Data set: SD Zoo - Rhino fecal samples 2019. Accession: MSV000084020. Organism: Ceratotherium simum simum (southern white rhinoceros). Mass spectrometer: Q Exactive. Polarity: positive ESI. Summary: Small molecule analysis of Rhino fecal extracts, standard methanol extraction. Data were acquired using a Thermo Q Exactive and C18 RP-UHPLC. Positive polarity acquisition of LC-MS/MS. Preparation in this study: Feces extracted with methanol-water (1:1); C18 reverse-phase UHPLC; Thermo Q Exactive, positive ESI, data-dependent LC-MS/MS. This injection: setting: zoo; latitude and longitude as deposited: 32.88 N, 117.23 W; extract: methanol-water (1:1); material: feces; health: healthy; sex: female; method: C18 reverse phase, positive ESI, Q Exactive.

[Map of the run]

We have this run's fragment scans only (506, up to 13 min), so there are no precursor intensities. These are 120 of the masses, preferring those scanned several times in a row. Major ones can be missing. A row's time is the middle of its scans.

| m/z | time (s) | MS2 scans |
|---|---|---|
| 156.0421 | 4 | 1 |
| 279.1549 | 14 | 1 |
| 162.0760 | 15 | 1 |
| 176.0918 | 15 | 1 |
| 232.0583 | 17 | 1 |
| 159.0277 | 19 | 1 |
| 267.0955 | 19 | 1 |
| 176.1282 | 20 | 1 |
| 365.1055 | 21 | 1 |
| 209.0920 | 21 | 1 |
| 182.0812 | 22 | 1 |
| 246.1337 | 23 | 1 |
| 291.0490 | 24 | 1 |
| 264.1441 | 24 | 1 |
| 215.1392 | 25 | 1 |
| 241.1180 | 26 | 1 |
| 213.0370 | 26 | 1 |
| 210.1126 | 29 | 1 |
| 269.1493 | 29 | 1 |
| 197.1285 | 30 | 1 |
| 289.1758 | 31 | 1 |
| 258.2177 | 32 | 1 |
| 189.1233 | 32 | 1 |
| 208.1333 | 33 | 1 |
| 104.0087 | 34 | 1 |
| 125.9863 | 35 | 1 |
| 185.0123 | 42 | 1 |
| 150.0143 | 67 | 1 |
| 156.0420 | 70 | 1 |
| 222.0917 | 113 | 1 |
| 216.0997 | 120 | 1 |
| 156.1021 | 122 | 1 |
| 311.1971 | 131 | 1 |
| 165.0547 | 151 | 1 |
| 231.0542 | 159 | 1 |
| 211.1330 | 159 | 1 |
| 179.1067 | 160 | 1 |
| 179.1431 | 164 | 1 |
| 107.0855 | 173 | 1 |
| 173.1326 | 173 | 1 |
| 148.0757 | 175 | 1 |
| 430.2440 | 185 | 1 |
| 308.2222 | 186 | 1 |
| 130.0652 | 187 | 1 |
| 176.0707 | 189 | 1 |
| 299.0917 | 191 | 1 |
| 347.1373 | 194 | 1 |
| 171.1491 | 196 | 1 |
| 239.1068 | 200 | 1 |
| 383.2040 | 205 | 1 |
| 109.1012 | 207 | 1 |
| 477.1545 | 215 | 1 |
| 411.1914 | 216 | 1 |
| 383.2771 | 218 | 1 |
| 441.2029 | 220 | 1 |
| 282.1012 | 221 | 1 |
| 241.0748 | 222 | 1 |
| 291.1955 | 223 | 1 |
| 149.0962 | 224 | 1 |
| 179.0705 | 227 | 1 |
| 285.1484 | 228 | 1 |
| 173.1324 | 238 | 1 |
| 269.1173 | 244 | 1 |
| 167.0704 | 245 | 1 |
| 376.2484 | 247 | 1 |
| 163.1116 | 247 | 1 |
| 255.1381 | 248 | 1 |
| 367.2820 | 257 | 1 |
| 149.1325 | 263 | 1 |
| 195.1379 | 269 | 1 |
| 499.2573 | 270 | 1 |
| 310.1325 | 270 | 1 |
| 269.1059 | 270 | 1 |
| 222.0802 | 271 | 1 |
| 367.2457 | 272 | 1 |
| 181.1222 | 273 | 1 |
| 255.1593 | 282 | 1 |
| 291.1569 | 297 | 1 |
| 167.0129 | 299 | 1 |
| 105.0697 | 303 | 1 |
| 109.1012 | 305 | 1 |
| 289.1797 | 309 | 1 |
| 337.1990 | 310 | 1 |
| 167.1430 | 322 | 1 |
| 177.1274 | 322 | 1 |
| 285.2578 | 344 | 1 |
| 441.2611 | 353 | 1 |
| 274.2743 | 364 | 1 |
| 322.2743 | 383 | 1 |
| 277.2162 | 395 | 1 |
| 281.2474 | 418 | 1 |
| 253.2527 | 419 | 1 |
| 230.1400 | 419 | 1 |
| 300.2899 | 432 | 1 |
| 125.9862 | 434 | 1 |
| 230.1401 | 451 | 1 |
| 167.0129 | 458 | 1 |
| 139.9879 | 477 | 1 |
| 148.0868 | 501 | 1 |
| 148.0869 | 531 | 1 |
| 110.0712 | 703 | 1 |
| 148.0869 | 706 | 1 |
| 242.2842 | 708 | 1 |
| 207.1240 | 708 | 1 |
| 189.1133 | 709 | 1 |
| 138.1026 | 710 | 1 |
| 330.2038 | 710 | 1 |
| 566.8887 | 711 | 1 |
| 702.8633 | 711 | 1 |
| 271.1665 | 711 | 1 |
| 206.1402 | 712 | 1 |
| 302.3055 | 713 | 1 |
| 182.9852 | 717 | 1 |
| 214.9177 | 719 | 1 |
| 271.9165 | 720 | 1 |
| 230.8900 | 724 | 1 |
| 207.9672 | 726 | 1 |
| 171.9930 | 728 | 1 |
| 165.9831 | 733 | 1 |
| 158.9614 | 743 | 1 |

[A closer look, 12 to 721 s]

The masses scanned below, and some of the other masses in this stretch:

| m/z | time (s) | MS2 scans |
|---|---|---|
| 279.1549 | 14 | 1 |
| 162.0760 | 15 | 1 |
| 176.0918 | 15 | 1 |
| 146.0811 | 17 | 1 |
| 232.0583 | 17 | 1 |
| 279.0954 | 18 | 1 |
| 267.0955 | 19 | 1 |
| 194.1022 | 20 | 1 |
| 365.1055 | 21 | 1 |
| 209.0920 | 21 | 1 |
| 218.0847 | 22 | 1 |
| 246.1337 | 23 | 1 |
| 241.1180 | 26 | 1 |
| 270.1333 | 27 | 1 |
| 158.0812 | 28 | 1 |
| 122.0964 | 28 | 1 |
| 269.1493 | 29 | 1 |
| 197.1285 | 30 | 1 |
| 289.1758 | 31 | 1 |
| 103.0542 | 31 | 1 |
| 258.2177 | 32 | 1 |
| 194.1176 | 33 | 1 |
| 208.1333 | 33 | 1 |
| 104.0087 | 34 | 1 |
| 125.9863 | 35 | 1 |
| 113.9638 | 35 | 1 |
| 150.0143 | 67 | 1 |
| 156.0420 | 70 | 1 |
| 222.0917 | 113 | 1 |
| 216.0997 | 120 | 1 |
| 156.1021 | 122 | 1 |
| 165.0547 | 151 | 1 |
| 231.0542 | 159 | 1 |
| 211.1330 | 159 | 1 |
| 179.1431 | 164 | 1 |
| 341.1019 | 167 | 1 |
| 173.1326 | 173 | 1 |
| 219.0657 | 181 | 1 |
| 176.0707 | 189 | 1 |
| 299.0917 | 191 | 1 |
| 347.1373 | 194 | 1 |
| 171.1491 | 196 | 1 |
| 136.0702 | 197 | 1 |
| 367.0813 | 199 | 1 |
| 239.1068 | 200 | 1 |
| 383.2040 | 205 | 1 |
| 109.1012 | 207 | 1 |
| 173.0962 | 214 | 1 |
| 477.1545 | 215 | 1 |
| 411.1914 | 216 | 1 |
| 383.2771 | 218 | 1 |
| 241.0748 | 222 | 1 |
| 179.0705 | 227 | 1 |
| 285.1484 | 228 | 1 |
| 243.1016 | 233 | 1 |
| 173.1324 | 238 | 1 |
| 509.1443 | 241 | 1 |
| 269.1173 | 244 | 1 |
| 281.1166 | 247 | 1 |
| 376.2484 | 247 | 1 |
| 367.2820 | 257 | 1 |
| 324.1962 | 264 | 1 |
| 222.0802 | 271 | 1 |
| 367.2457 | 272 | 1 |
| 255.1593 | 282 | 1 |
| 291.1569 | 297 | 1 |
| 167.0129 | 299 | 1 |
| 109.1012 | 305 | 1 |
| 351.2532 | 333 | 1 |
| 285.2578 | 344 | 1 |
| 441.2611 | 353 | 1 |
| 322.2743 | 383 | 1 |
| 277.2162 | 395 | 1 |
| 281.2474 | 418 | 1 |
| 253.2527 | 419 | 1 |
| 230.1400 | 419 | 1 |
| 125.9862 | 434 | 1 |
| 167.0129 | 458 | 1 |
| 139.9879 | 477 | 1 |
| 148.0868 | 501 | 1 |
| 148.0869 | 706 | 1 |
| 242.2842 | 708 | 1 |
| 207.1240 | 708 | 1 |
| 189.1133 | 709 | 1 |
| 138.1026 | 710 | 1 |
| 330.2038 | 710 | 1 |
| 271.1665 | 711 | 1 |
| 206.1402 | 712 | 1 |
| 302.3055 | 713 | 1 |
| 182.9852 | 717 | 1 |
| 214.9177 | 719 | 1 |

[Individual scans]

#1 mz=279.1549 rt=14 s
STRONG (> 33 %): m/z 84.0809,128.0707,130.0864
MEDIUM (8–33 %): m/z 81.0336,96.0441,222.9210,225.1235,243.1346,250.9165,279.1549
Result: Likely formula C11H22N2O6 ([M+H]+, ion C11H23N2O6+). Confidence 0.97. Class: Carboxylic acids and derivatives.
Fragment ions:
279.1549 C11H23N2O6+ (precursor)
243.1346 C11H19N2O4+ loss of 2 H2O
225.1235 C11H17N2O3+ loss of 3 H2O
130.0864 C6H12NO2+ loss of C5H11NO4
128.0707 C6H10NO2+ loss of C5H13NO4
96.0441 C5H6NO+
84.0809 C5H10N+ loss of C6H13NO6
81.0336 C5H5O+
Ranked candidates for C11H22N2O6 [M+H]+:
40% NC(CCCCNCC(=O)C(O)C(O)CO)C(=O)O
23% NC(CCCCNCC1(O)OCC(O)C1O)C(=O)O
37% not listed

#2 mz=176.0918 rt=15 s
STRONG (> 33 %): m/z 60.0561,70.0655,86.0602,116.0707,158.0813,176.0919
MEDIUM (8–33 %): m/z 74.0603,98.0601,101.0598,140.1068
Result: Likely formula C7H13NO4 ([M+H]+, ion C7H14NO4+). Confidence 0.93. Class: Carboxylic acids and derivatives.
Fragment ions:
176.0919 C7H14NO4+ (precursor)
158.0813 C7H12NO3+ loss of H2O
116.0707 C5H10NO2+ loss of C2H4O2
101.0598 C5H9O2+ loss of C2H5NO2
98.0601 C5H8NO+ loss of C2H6O3
86.0602 C4H8NO+ loss of C3H6O3
74.0603 C3H8NO+ loss of C4H6O3
70.0655 C4H8N+ loss of C3H6O4
Ranked candidates for C7H13NO4 [M+H]+:
14% Spermidic acid, O=C(O)CCCNCCC(=O)O
5% CC(CC(=O)O)NC(C)C(=O)O
81% not listed

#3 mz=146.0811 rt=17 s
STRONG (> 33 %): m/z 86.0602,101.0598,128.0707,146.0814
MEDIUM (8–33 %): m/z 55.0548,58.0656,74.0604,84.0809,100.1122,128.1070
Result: Likely formula C6H11NO3 ([M+H]+, ion C6H12NO3+). Confidence 0.70.
Fragment ions:
146.0814 C6H12NO3+ (precursor)
128.0707 C6H10NO2+ loss of H2O
101.0598 C5H9O2+ loss of CH3NO
86.0602 C4H8NO+ loss of C2H4O2
84.0809 C5H10N+ loss of CH2O3
74.0604 C3H8NO+ loss of C3H4O2
58.0656 C3H8N+ loss of C3H4O3
55.0548 C4H7+ loss of C2H5NO3
Ranked candidates:
6% 5-(methylaminomethyl)oxolane-2,3,4-triol, CNCC1OC(O)C(O)C1O as [M+H-H2O]+
4% 2-methyl-2,3,4,5-tetrahydropyridine-3,4,5-triol, CC1N=CC(O)C(O)C1O as [M+H]+
3% 4-(methylamino)oxane-2,3,5-triol, CNC1C(O)COC(O)C1O as [M+H-H2O]+
87% not listed

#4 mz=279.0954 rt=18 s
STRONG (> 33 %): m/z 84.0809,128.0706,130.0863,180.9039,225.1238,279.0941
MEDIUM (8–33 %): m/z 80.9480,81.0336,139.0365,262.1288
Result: Likely formula C11H16N2O5 ([M+Na]+, ion C11H16N2NaO5+). Confidence 0.91. Class: Pyrimidine nucleosides. This scan alone may not settle the call.
Fragment ions:
279.0941 C11H16N2NaO5+ (precursor)
139.0365 C5H8NaO3+ loss of C6H8N2O2
130.0863 C6H12NO2+ loss of C5H4NNaO3
128.0706 C6H10NO2+ loss of C5H6NNaO3
84.0809 C5H10N+ loss of C6H6NNaO5
81.0336 C5H5O+ loss of C6H11N2NaO4
Ranked candidates for C11H16N2O5 [M+Na]+:
21% edoxudine, CCc1cn(C2CC(O)C(CO)O2)c(=O)[nH]c1=O
10% 3-Methyl-thymidine, Cc1cn(C2CC(O)C(CO)O2)c(=O)n(C)c1=O
3% O=C1NC2OCCC2=CN1C1CC(O)C(CO)O1
3% CCc1cc(=O)[nH]c(=O)n1C1CC(O)C(CO)O1
63% not listed

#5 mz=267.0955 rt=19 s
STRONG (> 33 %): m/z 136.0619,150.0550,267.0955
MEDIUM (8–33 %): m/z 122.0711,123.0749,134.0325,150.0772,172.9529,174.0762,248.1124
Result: Tentative composition C10H16N2NaO5+. Another ion of the same compound would help confirm this. Confidence 0.58.
Fragment ions:
267.0955 C10H16N2NaO5+ (precursor)
174.0762 C7H12NO4+ loss of C3H4NNaO
150.0550 C8H8NO2+

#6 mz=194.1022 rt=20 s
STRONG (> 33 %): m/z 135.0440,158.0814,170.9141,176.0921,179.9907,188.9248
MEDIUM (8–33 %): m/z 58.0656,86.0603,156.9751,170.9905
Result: Likely formula C7H15NO5 ([M+H]+, ion C7H16NO5+).

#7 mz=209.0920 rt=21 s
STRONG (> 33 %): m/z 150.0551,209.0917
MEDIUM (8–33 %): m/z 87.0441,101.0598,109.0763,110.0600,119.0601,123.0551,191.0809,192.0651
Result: The ion is C10H13N2O3+. Confidence 0.99.
Fragment ions:
209.0917 C10H13N2O3+ (precursor)
192.0651 C10H10NO3+ loss of NH3
191.0809 C10H11N2O2+ loss of H2O
150.0551 C8H8NO2+ loss of C2H5NO
123.0551 C6H7N2O+ loss of C4H6O2
119.0601 C7H7N2+ loss of C3H6O3
110.0600 C6H8NO+ loss of C4H5NO2
109.0763 C6H9N2+ loss of C4H4O3
101.0598 C5H9O2+ loss of C5H4N2O
87.0441 C4H7O2+ loss of C6H6N2O

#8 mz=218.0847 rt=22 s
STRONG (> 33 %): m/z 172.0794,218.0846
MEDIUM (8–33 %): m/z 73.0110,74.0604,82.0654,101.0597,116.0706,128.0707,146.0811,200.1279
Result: Likely formula C9H15NO3S ([M+H]+, ion C9H16NO3S+). Confidence 0.82. Class: Carboxylic acids and derivatives.
Fragment ions:
218.0846 C9H16NO3S+ (precursor)
172.0794 C8H14NOS+ loss of CH2O2
146.0811 C6H12NO3+ loss of C3H4S
128.0707 C6H10NO2+ loss of C3H6OS
116.0706 C5H10NO2+ loss of C4H6OS
101.0597 C5H9O2+ loss of C4H7NOS
82.0654 C5H8N+ loss of C4H8O3S
74.0604 C3H8NO+ loss of C6H8O2S
73.0110 C3H5S+ loss of C6H11NO3
Ranked candidates for C9H15NO3S [M+H]+:
32% CC(C)C(NC1CCSC1=O)C(=O)O
12% Captopril, CC(CS)C(=O)N1CCCC1C(=O)O
56% not listed

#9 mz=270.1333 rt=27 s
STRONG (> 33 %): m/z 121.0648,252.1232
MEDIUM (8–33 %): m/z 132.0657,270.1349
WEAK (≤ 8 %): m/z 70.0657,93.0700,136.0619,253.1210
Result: Likely formula C13H19NO5 ([M+H]+, ion C13H20NO5+). Confidence 0.96.
Fragment ions:
270.1349 C13H20NO5+ (precursor)
252.1232 C13H18NO4+ loss of H2O
132.0657 C5H10NO3+ loss of C8H10O2
121.0648 C8H9O+ loss of C5H11NO4
93.0700 C7H9+ loss of C6H11NO5
70.0657 C4H8N+

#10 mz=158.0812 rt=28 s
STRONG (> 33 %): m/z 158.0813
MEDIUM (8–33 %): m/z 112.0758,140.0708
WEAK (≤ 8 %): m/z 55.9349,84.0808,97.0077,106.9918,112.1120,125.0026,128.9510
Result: Likely formula C7H11NO3 ([M+H]+, ion C7H12NO3+). Confidence 0.82.
Fragment ions:
158.0813 C7H12NO3+ (precursor)
140.0708 C7H10NO2+ loss of H2O
112.0758 C6H10NO+ loss of CH2O2
84.0808 C5H10N+ loss of C2H2O3

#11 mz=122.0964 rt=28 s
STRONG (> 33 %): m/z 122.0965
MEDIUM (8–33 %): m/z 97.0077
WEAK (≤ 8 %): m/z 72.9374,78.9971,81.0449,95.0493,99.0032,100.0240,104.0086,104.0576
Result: Tentative composition C8H12N+. This scan alone may not settle the call.

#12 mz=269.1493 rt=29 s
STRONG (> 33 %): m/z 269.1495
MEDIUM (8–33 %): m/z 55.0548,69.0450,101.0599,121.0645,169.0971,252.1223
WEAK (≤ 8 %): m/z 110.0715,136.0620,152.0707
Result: Tentative composition C13H21N2O4+. This scan alone may not settle the call. Confidence 0.79.
Fragment ions:
269.1495 C13H21N2O4+ (precursor)
252.1223 C13H18NO4+ loss of NH3
169.0971 C8H13N2O2+ loss of C5H8O2
152.0707 C8H10NO2+ loss of C5H11NO2
121.0645 C8H9O+ loss of C5H12N2O3
101.0599 C5H9O2+ loss of C8H12N2O2
69.0450 C3H5N2+
55.0548 C4H7+

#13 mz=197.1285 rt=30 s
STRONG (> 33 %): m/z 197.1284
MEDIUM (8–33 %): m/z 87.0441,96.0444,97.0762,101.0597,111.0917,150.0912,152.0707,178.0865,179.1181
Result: The ion is C10H17N2O2+. Confidence 0.97.
Fragment ions:
197.1284 C10H17N2O2+ (precursor)
179.1181 C10H15N2O+ loss of H2O
152.0707 C8H10NO2+ loss of C2H7N
150.0912 C9H12NO+ loss of CH5NO
111.0917 C6H11N2+ loss of C4H6O2
101.0597 C5H9O2+ loss of C5H8N2
97.0762 C5H9N2+ loss of C5H8O2
96.0444 C5H6NO+ loss of C5H11NO
87.0441 C4H7O2+ loss of C6H10N2

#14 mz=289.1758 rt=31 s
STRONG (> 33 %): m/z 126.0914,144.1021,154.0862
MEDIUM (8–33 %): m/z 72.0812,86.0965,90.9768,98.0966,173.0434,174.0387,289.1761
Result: Tentative composition C13H25N2O5+. Confidence 0.64. Class: Carboxylic acids and derivatives.
Fragment ions:
289.1761 C13H25N2O5+ (precursor)
154.0862 C8H12NO2+ loss of C5H13NO3
144.1021 C7H14NO2+ loss of C6H11NO3
126.0914 C7H12NO+ loss of C6H13NO4
98.0966 C6H12N+ loss of C7H13NO5
86.0965 C5H12N+
72.0812 C4H10N+

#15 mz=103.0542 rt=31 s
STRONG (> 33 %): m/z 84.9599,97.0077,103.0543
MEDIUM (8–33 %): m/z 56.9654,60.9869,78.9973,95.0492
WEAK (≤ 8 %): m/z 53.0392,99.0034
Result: The ion is C8H7+. Possibly formed in the source. Some main peaks are unassigned, so the spectrum may be mixed.

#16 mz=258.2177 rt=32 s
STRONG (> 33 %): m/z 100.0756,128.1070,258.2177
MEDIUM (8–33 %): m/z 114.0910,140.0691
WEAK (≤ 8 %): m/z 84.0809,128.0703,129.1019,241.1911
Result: Likely formula C13H27N3O2 ([M+H]+, ion C13H28N3O2+). Confidence 0.85.
Fragment ions:
258.2177 C13H28N3O2+ (precursor)
241.1911 C13H25N2O2+ loss of NH3
129.1019 C6H13N2O+ loss of C7H15NO
128.1070 C7H14NO+ loss of C6H14N2O
128.0703 C6H10NO2+ loss of C7H18N2
114.0910 C6H12NO+ loss of C7H16N2O
100.0756 C5H10NO+ loss of C8H18N2O
84.0809 C5H10N+ loss of C8H18N2O2
Ranked candidates for C13H27N3O2 [M+H]+:
12% CCCC(=O)NCCCCNCCCNC(C)=O (in silico)
7% CCCC(=O)NCCCNCCCCNC(C)=O (in silico)
81% not listed

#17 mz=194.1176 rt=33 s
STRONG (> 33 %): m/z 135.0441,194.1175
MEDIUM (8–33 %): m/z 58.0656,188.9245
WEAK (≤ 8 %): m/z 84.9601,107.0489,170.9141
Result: Tentatively (4-carboxyphenyl)methyl-trimethylazanium, C[N+](C)(C)Cc1ccc(C(=O)O)cc1 (C11H16NO2, [M]+). Confidence 0.67. Class: Benzene and substituted derivatives.
Fragment ions:
194.1175 C11H16NO2+ (precursor)
135.0441 C8H7O2+ loss of C3H9N
107.0489 C7H7O+ loss of C4H9NO
58.0656 C3H8N+ loss of C8H8O2
Ranked candidates for C11H16NO2 [M]+:
67% (4-carboxyphenyl)methyl-trimethylazanium, C[N+](C)(C)Cc1ccc(C(=O)O)cc1
3% (3-carboxyphenyl)methyl-trimethylazanium, C[N+](C)(C)Cc1cccc(C(=O)O)c1
30% not listed

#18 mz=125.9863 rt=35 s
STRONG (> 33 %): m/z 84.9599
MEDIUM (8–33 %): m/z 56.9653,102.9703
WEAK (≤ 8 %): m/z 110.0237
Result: Likely calcium adduct ion: CaC3H4NO2+. Confidence 0.65.

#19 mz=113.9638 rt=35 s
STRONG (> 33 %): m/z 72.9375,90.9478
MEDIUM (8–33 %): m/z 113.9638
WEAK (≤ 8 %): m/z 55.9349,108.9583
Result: Reads as inorganic or metal-containing ion. Confidence 0.80.

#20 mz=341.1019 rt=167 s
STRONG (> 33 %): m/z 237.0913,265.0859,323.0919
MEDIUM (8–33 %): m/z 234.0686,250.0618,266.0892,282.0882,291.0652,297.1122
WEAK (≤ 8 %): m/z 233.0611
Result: Likely formula C19H16O6 ([M+H]+, ion C19H17O6+). Confidence 0.94.
Fragment ions:
323.0919 C19H15O5+ loss of H2O
297.1122 C18H17O4+ loss of CO2
291.0652 C18H11O4+
282.0882 C17H14O4+•
265.0859 C17H13O3+ loss of C2H4O3
237.0913 C16H13O2+ loss of C3H4O4

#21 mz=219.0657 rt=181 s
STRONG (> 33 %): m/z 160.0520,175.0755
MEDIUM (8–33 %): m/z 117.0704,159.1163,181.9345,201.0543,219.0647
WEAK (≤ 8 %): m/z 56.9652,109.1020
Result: Likely formula C12H10O4 ([M+H]+, ion C12H11O4+). Confidence 0.98. Class: Naphthalenes.
Fragment ions:
219.0647 C12H11O4+ (precursor)
201.0543 C12H9O3+ loss of H2O
175.0755 C11H11O2+ loss of CO2
160.0520 C10H8O2+•
117.0704 C9H9+ loss of C3H2O4
Ranked candidates for C12H10O4 [M+H]+:
9% COc1cc(C(=O)O)cc2cccc(O)c12
3% 6-hydroxy-4-methoxynaphthalene-2-carboxylic acid, COc1cc(C(=O)O)cc2ccc(O)cc12
88% not listed

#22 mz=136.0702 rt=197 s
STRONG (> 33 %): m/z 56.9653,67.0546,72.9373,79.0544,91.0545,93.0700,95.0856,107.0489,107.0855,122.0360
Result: Formula: undetermined. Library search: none.

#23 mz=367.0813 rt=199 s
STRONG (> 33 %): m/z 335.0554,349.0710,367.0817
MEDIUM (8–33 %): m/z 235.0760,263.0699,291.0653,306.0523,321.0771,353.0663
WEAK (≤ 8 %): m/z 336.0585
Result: The ion is C20H15O7+. Confidence 1.00.
Fragment ions:
367.0817 C20H15O7+ (precursor)
353.0663 C19H13O7+ loss of CH2
349.0710 C20H13O6+ loss of H2O
335.0554 C19H11O6+ loss of CH4O
321.0771 C19H13O5+ loss of CH2O2
306.0523 C18H10O5+•
291.0653 C18H11O4+ loss of C2H4O3
263.0699 C17H11O3+ loss of C3H4O4
235.0760 C16H11O2+ loss of C4H4O5

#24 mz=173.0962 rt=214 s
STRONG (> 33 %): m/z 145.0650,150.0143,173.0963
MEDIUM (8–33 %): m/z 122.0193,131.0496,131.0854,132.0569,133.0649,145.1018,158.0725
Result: The ion is C12H13O+. Confidence 0.98.
Fragment ions:
173.0963 C12H13O+ (precursor)
158.0725 C11H10O+•
145.1018 C11H13+ loss of CO
145.0650 C10H9O+ loss of C2H4
133.0649 C9H9O+ loss of C3H4
132.0569 C9H8O+•
131.0854 C10H11+ loss of C2H2O
131.0496 C9H7O+ loss of C3H6

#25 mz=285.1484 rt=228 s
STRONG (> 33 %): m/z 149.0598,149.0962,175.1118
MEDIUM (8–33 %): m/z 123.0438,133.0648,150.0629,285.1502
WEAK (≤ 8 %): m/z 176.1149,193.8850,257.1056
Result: The ion is C18H21O3+. Confidence 1.00.
Fragment ions:
285.1502 C18H21O3+ (precursor)
175.1118 C12H15O+ loss of C6H6O2
149.0962 C10H13O+ loss of C8H8O2
149.0598 C9H9O2+ loss of C9H12O
133.0648 C9H9O+ loss of C9H12O2
123.0438 C7H7O2+ loss of C11H14O

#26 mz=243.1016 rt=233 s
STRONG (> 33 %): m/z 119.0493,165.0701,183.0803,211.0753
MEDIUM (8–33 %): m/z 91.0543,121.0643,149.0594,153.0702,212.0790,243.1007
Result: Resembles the [M+H]+ spectrum of Rhapontigenin (COc1ccc(C=Cc2cc(O)cc(O)c2)cc1O, m/z 259.0965); the precursor differs by -O. Ion C15H15O3+, neutral C15H14O3. Likely change: one oxygen fewer (a deoxy form). Treat the relationship as a lead only.
Fragment ions:
243.1007 C15H15O3+ (precursor)
211.0753 C14H11O2+ loss of CH4O
183.0803 C13H11O+ loss of C2H4O2
165.0701 C13H9+ loss of C2H6O3
153.0702 C12H9+ loss of C3H6O3
149.0594 C9H9O2+ loss of C6H6O
121.0643 C8H9O+ loss of C7H6O2
119.0493 C8H7O+ loss of C7H8O2
91.0543 C7H7+ loss of C8H8O3

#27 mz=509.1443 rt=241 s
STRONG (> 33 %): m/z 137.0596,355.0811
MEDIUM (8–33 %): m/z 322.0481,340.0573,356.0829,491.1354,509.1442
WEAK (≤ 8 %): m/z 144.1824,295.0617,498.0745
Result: The ion is C27H25O10+. Confidence 0.98.
Fragment ions:
509.1442 C27H25O10+ (precursor)
491.1354 C27H23O9+ loss of H2O
355.0811 C19H15O7+ loss of C8H10O3
340.0573 C18H12O7+•
322.0481 C18H10O6+•
137.0596 C8H9O2+

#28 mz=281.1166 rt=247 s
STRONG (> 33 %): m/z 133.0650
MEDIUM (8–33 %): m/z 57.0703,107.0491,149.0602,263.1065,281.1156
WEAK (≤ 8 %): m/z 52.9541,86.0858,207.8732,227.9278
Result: The ion is C18H17O3+. Confidence 0.98. Class: Furanoid lignans.
Fragment ions:
281.1156 C18H17O3+ (precursor)
263.1065 C18H15O2+ loss of H2O
149.0602 C9H9O2+ loss of C9H8O
133.0650 C9H9O+ loss of C9H8O2
107.0491 C7H7O+ loss of C11H10O2
57.0703 C4H9+

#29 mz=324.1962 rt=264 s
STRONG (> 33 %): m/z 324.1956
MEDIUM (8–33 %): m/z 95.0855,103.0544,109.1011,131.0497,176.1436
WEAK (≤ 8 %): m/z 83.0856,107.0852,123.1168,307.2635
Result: Tentative composition C21H26NO2+. Confidence 0.70.
Fragment ions:
324.1956 C21H26NO2+ (precursor)
176.1436 C12H18N+ loss of C9H8O2
131.0497 C9H7O+ loss of C12H19NO
123.1168 C9H15+
109.1011 C8H13+
107.0852 C8H11+
103.0544 C8H7+
95.0855 C7H11+
83.0856 C6H11+
Ranked candidates for C21H25NO2 [M+H]+:
12% [2-(diethylamino)-1-phenylethyl] (E)-3-phenylprop-2-enoate, CCN(CC)CC(OC(=O)C=Cc1ccccc1)c1ccccc1
88% not listed

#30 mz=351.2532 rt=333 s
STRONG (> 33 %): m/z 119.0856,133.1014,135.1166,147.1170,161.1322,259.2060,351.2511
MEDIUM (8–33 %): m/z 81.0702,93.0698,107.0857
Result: Probably MG 18:4, C21H34O4, as [M+H]+. Confidence 0.73.
Fragment ions:
351.2511 C21H35O4+ (precursor)
259.2060 C18H27O+ loss of C3H8O3
161.1322 C12H17+ loss of C9H18O4
147.1170 C11H15+
135.1166 C10H15+
133.1014 C10H13+
119.0856 C9H11+
107.0857 C8H11+
93.0698 C7H9+
81.0702 C6H9+

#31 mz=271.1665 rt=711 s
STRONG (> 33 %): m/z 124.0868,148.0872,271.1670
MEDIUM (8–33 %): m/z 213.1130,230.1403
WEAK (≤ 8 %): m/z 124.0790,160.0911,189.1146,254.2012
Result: The ion is C14H19N6+. Another ion of the same compound would help confirm this. Confidence 0.97.
Fragment ions:
271.1670 C14H19N6+ (precursor)
230.1403 C12H16N5+ loss of C2H3N
213.1130 C12H13N4+ loss of C2H6N2
189.1146 C10H13N4+ loss of C4H6N2
148.0872 C8H10N3+ loss of C6H9N3
124.0868 C6H10N3+ loss of C8H9N3

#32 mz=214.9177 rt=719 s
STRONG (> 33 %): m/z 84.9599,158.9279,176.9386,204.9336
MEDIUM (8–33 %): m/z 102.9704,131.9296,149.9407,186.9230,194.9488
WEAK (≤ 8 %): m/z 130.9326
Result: Reads as inorganic or metal-containing ion. Confidence 0.80.

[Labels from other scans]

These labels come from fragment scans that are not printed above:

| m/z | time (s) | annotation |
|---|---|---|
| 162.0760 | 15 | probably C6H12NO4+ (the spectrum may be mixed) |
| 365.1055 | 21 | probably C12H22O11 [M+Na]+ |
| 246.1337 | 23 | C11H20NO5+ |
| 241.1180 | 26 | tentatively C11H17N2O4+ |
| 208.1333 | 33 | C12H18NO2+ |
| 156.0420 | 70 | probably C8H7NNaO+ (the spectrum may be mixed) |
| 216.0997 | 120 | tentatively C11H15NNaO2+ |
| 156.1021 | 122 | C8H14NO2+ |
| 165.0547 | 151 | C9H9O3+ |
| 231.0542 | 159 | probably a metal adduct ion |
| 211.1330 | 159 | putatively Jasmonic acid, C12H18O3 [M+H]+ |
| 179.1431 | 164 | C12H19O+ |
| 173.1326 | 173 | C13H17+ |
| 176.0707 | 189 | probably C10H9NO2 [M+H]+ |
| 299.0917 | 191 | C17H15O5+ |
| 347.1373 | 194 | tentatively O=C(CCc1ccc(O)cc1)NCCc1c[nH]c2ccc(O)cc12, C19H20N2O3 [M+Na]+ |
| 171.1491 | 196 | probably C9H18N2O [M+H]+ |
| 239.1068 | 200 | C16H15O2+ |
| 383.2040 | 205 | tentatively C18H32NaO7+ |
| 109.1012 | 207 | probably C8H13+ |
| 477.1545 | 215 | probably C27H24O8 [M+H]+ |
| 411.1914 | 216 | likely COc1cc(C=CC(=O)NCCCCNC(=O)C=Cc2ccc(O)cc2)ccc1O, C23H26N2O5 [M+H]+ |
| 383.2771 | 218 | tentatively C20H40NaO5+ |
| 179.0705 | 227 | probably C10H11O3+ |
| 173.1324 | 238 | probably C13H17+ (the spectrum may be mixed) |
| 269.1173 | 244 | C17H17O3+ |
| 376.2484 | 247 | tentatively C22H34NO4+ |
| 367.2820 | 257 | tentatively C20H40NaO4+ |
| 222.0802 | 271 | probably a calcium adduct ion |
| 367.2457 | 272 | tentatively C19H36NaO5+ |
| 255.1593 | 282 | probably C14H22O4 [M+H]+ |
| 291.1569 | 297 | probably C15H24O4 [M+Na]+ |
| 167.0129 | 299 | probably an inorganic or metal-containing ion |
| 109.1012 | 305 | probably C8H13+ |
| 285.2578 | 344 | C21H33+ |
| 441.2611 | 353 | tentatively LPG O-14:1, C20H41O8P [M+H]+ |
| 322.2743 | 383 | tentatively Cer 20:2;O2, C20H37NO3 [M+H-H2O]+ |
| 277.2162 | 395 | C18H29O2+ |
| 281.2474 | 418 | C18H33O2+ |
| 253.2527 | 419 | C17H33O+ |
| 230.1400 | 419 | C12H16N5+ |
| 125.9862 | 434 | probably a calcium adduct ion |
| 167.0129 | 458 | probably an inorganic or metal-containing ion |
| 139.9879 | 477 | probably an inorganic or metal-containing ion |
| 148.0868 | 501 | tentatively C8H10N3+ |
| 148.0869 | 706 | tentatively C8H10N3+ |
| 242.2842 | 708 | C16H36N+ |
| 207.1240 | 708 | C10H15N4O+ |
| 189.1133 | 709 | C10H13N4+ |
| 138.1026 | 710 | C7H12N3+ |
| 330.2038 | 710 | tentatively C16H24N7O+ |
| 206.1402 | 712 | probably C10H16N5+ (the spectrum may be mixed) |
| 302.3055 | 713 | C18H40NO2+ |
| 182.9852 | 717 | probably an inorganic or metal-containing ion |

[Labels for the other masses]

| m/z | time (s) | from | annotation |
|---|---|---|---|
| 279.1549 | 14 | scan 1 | probably C11H22N2O6 [M+H]+ |
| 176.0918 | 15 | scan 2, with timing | probably [M+H-H2O]+ of the molecule that gives 194.1022 (C7H15NO5) |
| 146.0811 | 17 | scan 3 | probably C6H11NO3 [M+H]+ |
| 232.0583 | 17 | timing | probably [M+K]+ of the molecule that gives 194.1022 (C7H15NO5) |
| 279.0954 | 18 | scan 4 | probably C11H16N2O5 [M+Na]+ |
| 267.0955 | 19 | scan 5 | tentatively C10H16N2NaO5+ |
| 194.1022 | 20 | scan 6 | probably C7H15NO5 [M+H]+ |
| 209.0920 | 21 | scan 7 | C10H13N2O3+ |
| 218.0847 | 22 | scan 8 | probably C9H15NO3S [M+H]+ |
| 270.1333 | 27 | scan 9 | probably C13H19NO5 [M+H]+ |
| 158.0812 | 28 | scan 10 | probably C7H11NO3 [M+H]+ |
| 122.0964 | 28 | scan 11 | tentatively C8H12N+ |
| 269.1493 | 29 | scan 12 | tentatively C13H21N2O4+ |
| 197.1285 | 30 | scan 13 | C10H17N2O2+ |
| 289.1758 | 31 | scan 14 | tentatively C13H25N2O5+ |
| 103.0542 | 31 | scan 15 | probably C8H7+ (the spectrum may be mixed) |
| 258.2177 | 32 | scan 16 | probably C13H27N3O2 [M+H]+ |
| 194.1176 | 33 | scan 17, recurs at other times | tentatively (4-carboxyphenyl)methyl-trimethylazanium, C11H16NO2 [M]+, usually a lab contaminant (perhaps background, or a peak's tail) |
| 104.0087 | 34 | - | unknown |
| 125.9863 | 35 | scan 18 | probably a calcium adduct ion |
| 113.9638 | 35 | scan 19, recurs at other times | probably an inorganic or metal-containing ion (perhaps background, or a peak's tail) |
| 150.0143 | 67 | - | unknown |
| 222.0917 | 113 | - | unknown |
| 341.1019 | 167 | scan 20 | probably C19H16O6 [M+H]+ |
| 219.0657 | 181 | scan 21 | probably C12H10O4 [M+H]+ |
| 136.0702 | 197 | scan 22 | unknown |
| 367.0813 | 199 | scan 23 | C20H15O7+ |
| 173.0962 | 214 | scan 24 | C12H13O+ |
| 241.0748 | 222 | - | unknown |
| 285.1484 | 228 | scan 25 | C18H21O3+ |
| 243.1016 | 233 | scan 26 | probably C15H14O3 [M+H]+ |
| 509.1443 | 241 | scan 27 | C27H25O10+ |
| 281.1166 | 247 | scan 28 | C18H17O3+ |
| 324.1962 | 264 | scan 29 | tentatively C21H26NO2+ |
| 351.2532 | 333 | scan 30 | likely MG 18:4, C21H34O4 [M+H]+ |
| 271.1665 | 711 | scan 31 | probably C14H19N6+ |
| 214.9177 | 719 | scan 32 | probably an inorganic or metal-containing ion |

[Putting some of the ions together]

- At 20 s, 3 masses probably come from one molecule, C7H15NO5: 194.1022 [M+H]+, 232.0583 [M+K]+ and 176.0918 [M+H-H2O]+.